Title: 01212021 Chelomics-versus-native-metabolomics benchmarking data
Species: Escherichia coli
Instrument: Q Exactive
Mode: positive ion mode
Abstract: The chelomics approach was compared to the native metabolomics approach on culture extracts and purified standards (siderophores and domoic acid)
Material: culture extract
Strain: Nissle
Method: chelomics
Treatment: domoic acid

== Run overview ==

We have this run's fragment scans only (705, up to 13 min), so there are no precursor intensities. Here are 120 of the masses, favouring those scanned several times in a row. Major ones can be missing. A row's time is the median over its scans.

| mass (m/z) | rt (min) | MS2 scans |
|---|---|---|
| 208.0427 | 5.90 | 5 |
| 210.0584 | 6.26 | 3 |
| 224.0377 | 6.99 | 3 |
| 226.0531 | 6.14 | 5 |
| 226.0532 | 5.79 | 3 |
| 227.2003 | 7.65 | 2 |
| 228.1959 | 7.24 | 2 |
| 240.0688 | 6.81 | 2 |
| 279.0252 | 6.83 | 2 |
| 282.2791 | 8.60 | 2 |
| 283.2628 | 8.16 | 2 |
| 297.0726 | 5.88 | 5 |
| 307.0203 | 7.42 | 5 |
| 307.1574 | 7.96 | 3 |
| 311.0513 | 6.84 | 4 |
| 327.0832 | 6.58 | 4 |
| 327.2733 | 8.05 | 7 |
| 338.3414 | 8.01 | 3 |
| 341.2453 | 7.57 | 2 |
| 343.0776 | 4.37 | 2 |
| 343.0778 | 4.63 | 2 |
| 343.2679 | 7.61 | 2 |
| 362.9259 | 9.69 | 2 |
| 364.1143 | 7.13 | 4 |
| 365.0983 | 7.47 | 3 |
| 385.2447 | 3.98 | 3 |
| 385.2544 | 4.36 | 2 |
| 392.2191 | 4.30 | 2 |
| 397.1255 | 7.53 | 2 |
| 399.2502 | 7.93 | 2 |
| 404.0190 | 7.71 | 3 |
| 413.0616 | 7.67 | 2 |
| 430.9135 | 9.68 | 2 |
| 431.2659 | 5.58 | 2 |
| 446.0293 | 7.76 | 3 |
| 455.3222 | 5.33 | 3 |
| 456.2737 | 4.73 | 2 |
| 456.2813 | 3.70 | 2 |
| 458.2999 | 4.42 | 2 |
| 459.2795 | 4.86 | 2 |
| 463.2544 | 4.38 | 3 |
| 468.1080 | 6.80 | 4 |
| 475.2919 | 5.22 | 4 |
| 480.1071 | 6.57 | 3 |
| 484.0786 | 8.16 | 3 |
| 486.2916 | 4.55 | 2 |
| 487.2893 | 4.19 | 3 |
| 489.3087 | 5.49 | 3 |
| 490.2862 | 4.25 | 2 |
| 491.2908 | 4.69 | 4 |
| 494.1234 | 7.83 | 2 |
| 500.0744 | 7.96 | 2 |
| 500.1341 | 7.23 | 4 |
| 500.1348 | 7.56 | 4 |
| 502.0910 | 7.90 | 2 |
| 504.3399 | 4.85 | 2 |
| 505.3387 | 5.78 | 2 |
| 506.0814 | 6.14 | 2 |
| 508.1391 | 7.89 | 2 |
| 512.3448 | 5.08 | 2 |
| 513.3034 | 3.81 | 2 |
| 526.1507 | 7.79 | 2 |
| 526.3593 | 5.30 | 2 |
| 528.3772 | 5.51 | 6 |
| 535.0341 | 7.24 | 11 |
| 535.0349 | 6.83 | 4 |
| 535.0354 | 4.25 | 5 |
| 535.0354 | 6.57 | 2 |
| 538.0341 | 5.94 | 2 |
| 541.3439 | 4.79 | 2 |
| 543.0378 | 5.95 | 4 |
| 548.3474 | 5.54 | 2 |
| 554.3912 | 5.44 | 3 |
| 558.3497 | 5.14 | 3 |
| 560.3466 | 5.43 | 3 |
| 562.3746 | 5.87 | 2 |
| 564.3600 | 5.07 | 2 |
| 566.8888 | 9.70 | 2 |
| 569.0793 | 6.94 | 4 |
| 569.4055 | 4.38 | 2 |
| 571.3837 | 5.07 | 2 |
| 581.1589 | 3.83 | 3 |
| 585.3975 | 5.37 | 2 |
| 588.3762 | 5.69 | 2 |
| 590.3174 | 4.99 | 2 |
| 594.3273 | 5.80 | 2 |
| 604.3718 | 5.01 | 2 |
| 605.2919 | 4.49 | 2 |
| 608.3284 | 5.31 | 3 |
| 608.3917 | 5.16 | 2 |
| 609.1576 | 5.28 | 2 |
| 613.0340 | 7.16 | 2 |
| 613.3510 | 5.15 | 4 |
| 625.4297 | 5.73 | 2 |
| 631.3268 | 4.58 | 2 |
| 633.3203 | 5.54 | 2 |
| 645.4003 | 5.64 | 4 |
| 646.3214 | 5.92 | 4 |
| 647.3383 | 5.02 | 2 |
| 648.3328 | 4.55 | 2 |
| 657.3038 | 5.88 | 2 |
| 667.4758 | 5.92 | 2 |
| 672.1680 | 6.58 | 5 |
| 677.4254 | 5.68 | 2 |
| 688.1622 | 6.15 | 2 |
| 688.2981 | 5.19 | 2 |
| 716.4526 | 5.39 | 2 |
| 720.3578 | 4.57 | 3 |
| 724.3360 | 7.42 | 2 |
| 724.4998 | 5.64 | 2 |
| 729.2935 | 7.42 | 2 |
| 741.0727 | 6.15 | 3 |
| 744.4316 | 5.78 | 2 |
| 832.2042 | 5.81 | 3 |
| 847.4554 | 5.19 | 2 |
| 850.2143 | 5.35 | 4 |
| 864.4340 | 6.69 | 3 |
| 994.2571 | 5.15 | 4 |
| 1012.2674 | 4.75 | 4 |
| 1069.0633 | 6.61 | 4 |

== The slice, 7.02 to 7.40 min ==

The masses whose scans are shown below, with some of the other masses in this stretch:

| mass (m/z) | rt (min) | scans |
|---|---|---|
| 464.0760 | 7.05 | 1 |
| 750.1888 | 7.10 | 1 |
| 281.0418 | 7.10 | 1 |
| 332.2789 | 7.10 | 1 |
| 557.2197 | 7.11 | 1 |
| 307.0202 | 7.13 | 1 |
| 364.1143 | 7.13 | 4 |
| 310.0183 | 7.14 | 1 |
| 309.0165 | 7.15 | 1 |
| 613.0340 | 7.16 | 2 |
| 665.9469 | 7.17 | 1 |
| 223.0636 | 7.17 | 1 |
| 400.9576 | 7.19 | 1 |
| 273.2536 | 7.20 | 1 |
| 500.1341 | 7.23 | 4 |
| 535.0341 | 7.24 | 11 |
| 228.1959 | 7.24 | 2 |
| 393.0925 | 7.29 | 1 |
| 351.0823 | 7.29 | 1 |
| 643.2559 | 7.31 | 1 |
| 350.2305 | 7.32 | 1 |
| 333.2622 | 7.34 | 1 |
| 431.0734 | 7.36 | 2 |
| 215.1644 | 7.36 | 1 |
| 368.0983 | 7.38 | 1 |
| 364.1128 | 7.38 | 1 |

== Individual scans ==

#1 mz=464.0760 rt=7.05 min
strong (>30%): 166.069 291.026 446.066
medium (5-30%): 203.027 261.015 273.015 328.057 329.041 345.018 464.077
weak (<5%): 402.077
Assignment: C20H22N3O4S3+; most likely C20H21N3O4S3 as [M+H]+. No structure assigned. (p = 0.76).
Ranked candidates for C20H21N3O4S3 [M+H]+:
  CC(C1=NC(C)(C(=O)O)CS1)C(O)C1CSC(c2csc(-c3ccccc3O)n2)=N1 (in silico): 0.15
  none of these: 0.85
Fragment ions:
  464.077 C20H22N3O4S3+ (precursor)
  446.066 C20H20N3O3S3+ (H2O lost)
  345.018 C16H13N2OS3+
  329.041 C16H13N2O2S2+
  328.057 C16H14N3OS2+
  291.026 C13H11N2O2S2+
  273.015 C13H9N2OS2+
  261.015 C12H9N2OS2+
  203.027 C10H7N2OS+
  166.069 C9H12NS+

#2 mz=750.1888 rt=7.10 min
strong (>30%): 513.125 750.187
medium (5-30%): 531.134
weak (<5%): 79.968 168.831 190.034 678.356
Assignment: Ranked ion formulas (unconfirmed): C33H36NO19+, score 0.28. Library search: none.

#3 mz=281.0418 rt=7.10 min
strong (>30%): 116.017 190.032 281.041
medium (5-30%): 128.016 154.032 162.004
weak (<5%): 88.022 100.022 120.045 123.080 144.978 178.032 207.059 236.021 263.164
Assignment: C12H13N2O2S2+; most likely C12H12N2O2S2 as [M+H]+. No structure assigned. (p = 0.97).
Fragment ions:
  281.041 C12H13N2O2S2+ (precursor)
  207.059 C10H11N2OS+ (C2H2OS lost)
  190.032 C10H8NOS+ (C2H5NOS lost)
  178.032 C9H8NOS+
  162.004 C5H8NOS2+
  154.032 C7H8NOS+
  128.016 C5H6NOS+
  123.080 C8H11O+
  120.045 C7H6NO+
  116.017 C4H6NOS+
  100.022 C4H6NS+
  88.022 C3H6NS+

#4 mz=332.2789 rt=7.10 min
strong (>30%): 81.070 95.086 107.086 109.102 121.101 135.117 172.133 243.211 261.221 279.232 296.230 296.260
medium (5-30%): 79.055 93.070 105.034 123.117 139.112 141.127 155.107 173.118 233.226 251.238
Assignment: Ion formula C18H38NO4+; adduct and structure open. (p = 1.00).
Fragment ions:
  296.260 C18H34NO2+ (2 H2O lost)
  279.232 C18H31O2+ (2 H2O + NH3 lost)
  261.221 C18H29O+
  251.238 C17H31O+
  243.211 C18H27+
  233.226 C17H29+
  173.118 C9H17O3+
  172.133 C9H18NO2+
  155.107 C9H15O2+
  141.127 C9H17O+
  139.112 C9H15O+
  135.117 C10H15+
  123.117 C9H15+
  121.101 C9H13+
  109.102 C8H13+
  107.086 C8H11+
  105.034 C7H5O+
  95.086 C7H11+
  93.070 C7H9+
  81.070 C6H9+
  79.055 C6H7+

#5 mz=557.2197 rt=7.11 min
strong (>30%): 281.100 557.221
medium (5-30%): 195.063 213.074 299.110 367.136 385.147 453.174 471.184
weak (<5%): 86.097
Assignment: Likely CC(O)CC(=O)OC(C)CC(=O)OC(C)CC(=O)OC(C)CC(=O)OC(C)CC(=O)OC(C)CC(=O)O (C24H38O13, [M+Na]+). (p = 0.79). Class: Carboxylic acids and derivatives.
Ranked candidates for C24H38O13 [M+Na]+:
  CC(O)CC(=O)OC(C)CC(=O)OC(C)CC(=O)OC(C)CC(=O)OC(C)CC(=O)OC(C)CC(=O)O: 0.79
  none of these: 0.21
Fragment ions:
  557.221 C24H38NaO13+ (precursor)
  471.184 C20H32NaO11+ (C4H6O2 lost)
  453.174 C20H30NaO10+
  385.147 C16H26NaO9+
  367.136 C16H24NaO8+
  299.110 C12H20NaO7+
  281.100 C12H18NaO6+
  213.074 C8H14NaO5+
  195.063 C8H12NaO4+

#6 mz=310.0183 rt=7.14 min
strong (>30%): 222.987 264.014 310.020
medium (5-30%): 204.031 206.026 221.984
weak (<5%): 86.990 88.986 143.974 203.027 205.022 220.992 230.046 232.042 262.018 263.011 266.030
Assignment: Neutral losses: CH2O2 to 264.014. Ranked ion formulas (unconfirmed): C11H13NNaO4S2+, score 0.11. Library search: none.

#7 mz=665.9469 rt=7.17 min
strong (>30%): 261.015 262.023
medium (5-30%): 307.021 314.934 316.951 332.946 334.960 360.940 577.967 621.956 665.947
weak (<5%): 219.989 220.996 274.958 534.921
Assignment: Reads as inorganic or metal-containing ion. (p = 0.80)

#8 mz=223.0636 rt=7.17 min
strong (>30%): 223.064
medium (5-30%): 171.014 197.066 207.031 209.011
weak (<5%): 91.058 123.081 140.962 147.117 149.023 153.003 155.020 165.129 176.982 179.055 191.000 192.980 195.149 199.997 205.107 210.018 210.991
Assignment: No confident formula. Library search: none.

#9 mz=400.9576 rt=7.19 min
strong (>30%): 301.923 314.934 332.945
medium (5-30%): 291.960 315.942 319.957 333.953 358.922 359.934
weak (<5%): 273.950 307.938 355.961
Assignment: Reads as inorganic or metal-containing ion. (p = 0.80)

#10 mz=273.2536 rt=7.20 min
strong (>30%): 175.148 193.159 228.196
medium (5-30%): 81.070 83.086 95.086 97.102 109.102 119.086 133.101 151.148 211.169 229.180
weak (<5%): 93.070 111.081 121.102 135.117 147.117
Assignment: Neutral losses: C2H7N to 228.196. Low-mass fragments fit 151.148 C11H19+, 97.102 C7H13+, 83.086 C6H11+. Ranked ion formulas (unconfirmed): C15H33N2O2+, score 0.11. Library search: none.

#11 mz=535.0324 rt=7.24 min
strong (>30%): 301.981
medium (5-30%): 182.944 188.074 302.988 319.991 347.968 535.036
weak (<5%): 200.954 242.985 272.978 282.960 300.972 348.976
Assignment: Reads as inorganic or metal-containing ion. (p = 0.80)

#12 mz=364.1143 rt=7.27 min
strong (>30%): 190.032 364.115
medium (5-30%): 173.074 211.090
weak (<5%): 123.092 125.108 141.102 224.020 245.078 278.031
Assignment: C17H22N3O2S2+; most likely C17H21N3O2S2 as [M+H]+. No structure assigned. (p = 0.85).
Fragment ions:
  364.115 C17H22N3O2S2+ (precursor)
  278.031 C13H12NO2S2+ (C4H10N2 lost)
  245.078 C10H17N2OS2+
  224.020 C10H10NOS2+
  211.090 C10H15N2OS+
  190.032 C10H8NOS+
  173.074 C7H13N2OS+
  141.102 C7H13N2O+
  123.092 C7H11N2+

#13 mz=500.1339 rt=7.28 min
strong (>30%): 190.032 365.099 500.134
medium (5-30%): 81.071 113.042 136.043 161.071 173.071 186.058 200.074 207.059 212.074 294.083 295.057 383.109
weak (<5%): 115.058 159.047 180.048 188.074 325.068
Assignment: C21H30N3O5S3+; most likely C21H29N3O5S3 as [M+H]+. No structure assigned. (p = 0.75).
Fragment ions:
  500.134 C21H30N3O5S3+ (precursor)
  383.109 C17H23N2O4S2+
  365.099 C17H21N2O3S2+
  295.057 C13H15N2O2S2+
  294.083 C11H20NO4S2+
  212.074 C10H14NO2S+
  207.059 C10H11N2OS+
  200.074 C9H14NO2S+
  190.032 C10H8NOS+
  186.058 C8H12NO2S+
  180.048 C9H10NOS+
  173.071 C10H9N2O+
  161.071 C9H9N2O+
  159.047 C7H11O2S+
  136.043 C4H10NO2S+
  113.042 C6H9S+
  81.071 C6H9+

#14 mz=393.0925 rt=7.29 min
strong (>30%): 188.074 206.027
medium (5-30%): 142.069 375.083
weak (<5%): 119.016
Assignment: Ranked ion formulas (unconfirmed): C18H21N2O4S2+, score 0.25. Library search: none.

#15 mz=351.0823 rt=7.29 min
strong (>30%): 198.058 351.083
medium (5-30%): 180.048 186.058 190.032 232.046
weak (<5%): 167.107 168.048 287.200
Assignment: C16H19N2O3S2+; most likely C16H18N2O3S2 as [M+H]+. No structure assigned. (p = 0.76).
Fragment ions:
  351.083 C16H19N2O3S2+ (precursor)
  232.046 C9H14NO2S2+
  198.058 C9H12NO2S+
  190.032 C10H8NOS+
  186.058 C8H12NO2S+
  180.048 C9H10NOS+
  168.048 C8H10NOS+

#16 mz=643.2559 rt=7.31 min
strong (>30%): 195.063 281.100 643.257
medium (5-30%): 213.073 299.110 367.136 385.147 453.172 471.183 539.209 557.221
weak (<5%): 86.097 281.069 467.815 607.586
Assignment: Likely CC(O)CC(=O)OC(C)CC(=O)OC(C)CC(=O)OC(C)CC(=O)OC(C)CC(=O)OC(C)CC(=O)OC(C)CC(=O)O (C28H44O15, [M+Na]+). (p = 0.79). Class: Carboxylic acids and derivatives.
Ranked candidates for C28H44O15 [M+Na]+:
  CC(O)CC(=O)OC(C)CC(=O)OC(C)CC(=O)OC(C)CC(=O)OC(C)CC(=O)OC(C)CC(=O)OC(C)CC(=O)O: 0.79
  none of these: 0.21
Fragment ions:
  643.257 C28H44NaO15+ (precursor)
  557.221 C24H38NaO13+ (C4H6O2 lost)
  539.209 C24H36NaO12+
  471.183 C20H32NaO11+
  453.172 C20H30NaO10+
  385.147 C16H26NaO9+
  367.136 C16H24NaO8+
  299.110 C12H20NaO7+
  281.100 C12H18NaO6+
  213.073 C8H14NaO5+
  195.063 C8H12NaO4+

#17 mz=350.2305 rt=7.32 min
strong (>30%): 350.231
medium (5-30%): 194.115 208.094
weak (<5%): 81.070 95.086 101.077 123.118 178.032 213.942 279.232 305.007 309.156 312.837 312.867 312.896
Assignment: Ion formula C18H33NNaO4+; adduct and structure open. (p = 0.93).
Fragment ions:
  350.231 C18H33NNaO4+ (precursor)
  208.094 C9H15NNaO3+
  194.115 C9H17NNaO2+
  95.086 C7H11+
  81.070 C6H9+

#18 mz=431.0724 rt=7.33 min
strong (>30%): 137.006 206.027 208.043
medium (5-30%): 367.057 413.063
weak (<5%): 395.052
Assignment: C20H19N2O5S2+; most likely C20H18N2O5S2 as [M+H]+. No structure assigned. (p = 0.91).
Fragment ions:
  413.063 C20H17N2O4S2+ (H2O lost)
  367.057 C19H15N2O2S2+ (CH2O2 + H2O lost)
  208.043 C10H10NO2S+
  206.027 C10H8NO2S+
  137.006 C7H5OS+

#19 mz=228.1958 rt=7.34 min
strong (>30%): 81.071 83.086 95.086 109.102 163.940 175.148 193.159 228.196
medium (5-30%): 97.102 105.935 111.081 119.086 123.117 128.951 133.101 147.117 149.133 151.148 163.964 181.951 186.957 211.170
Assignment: Ion formula C13H26NO2+; adduct and structure open. (p = 1.00).
Fragment ions:
  228.196 C13H26NO2+ (precursor)
  211.170 C13H23O2+ (NH3 lost)
  193.159 C13H21O+ (H2O + NH3 lost)
  175.148 C13H19+ (2 H2O + NH3 lost)
  151.148 C11H19+ (C2H7NO2 lost)
  149.133 C11H17+
  147.117 C11H15+
  133.101 C10H13+
  123.117 C9H15+
  119.086 C9H11+
  111.081 C7H11O+
  109.102 C8H13+
  97.102 C7H13+
  95.086 C7H11+
  83.086 C6H11+
  81.071 C6H9+

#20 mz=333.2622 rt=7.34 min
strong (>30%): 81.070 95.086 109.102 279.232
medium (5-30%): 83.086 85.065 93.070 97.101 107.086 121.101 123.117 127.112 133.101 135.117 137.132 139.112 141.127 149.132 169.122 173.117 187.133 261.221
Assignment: Ion formula C18H37O5+; adduct and structure open. (p = 1.00).
Fragment ions:
  279.232 C18H31O2+ (3 H2O lost)
  261.221 C18H29O+
  187.133 C10H19O3+
  173.117 C9H17O3+
  169.122 C10H17O2+
  149.132 C11H17+
  141.127 C9H17O+
  139.112 C9H15O+
  137.132 C10H17+
  135.117 C10H15+
  133.101 C10H13+
  127.112 C8H15O+
  123.117 C9H15+
  121.101 C9H13+
  109.102 C8H13+
  107.086 C8H11+
  97.101 C7H13+
  95.086 C7H11+
  93.070 C7H9+
  85.065 C5H9O+
  83.086 C6H11+
  81.070 C6H9+

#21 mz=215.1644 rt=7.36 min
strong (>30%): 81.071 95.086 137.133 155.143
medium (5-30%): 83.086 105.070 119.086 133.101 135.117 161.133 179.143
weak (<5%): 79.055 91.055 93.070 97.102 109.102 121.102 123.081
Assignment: C12H23O3+; most likely C12H22O3 as [M+H]+. No structure assigned. (p = 0.96).
Fragment ions:
  179.143 C12H19O+ (2 H2O lost)
  161.133 C12H17+ (3 H2O lost)
  155.143 C10H19O+ (C2H4O2 lost)
  137.133 C10H17+ (C2H6O3 lost)
  135.117 C10H15+
  133.101 C10H13+
  121.102 C9H13+
  119.086 C9H11+
  105.070 C8H9+
  95.086 C7H11+
  93.070 C7H9+
  91.055 C7H7+
  83.086 C6H11+
  81.071 C6H9+

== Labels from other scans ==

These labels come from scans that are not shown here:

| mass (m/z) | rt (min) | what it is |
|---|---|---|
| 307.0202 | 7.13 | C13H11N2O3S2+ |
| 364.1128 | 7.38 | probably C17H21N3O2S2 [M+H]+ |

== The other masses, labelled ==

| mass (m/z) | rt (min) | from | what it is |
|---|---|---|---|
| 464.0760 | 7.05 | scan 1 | probably C20H21N3O4S3 [M+H]+ |
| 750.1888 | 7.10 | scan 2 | unknown |
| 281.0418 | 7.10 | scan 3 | probably C12H12N2O2S2 [M+H]+ |
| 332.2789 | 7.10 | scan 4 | C18H38NO4+ |
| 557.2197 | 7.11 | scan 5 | likely CC(O)CC(=O)OC(C)CC(=O)OC(C)CC(=O)OC(C)CC(=O)OC(C)CC(=O)OC(C)CC(=O)O, C24H38O13 [M+Na]+, usually a lab contaminant |
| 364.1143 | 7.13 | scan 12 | probably C17H21N3O2S2 [M+H]+ |
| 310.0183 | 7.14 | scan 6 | unknown |
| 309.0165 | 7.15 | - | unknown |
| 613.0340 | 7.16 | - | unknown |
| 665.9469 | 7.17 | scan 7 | probably an inorganic or metal-containing ion |
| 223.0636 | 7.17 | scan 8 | unknown |
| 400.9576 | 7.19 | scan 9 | probably an inorganic or metal-containing ion |
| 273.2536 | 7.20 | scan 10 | unknown |
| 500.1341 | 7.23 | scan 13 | probably C21H29N3O5S3 [M+H]+ |
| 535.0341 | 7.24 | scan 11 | probably an inorganic or metal-containing ion |
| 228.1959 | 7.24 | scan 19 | C13H26NO2+ |
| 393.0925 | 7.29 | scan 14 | unknown |
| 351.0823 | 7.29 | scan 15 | probably C16H18N2O3S2 [M+H]+ |
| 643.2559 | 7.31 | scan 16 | likely CC(O)CC(=O)OC(C)CC(=O)OC(C)CC(=O)OC(C)CC(=O)OC(C)CC(=O)OC(C)CC(=O)OC(C)CC(=O)O, C28H44O15 [M+Na]+, usually a lab contaminant |
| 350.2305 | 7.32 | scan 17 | C18H33NNaO4+ |
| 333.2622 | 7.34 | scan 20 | C18H37O5+ |
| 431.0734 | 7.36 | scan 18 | probably C20H18N2O5S2 [M+H]+ |
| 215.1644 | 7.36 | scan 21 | probably C12H22O3 [M+H]+ |
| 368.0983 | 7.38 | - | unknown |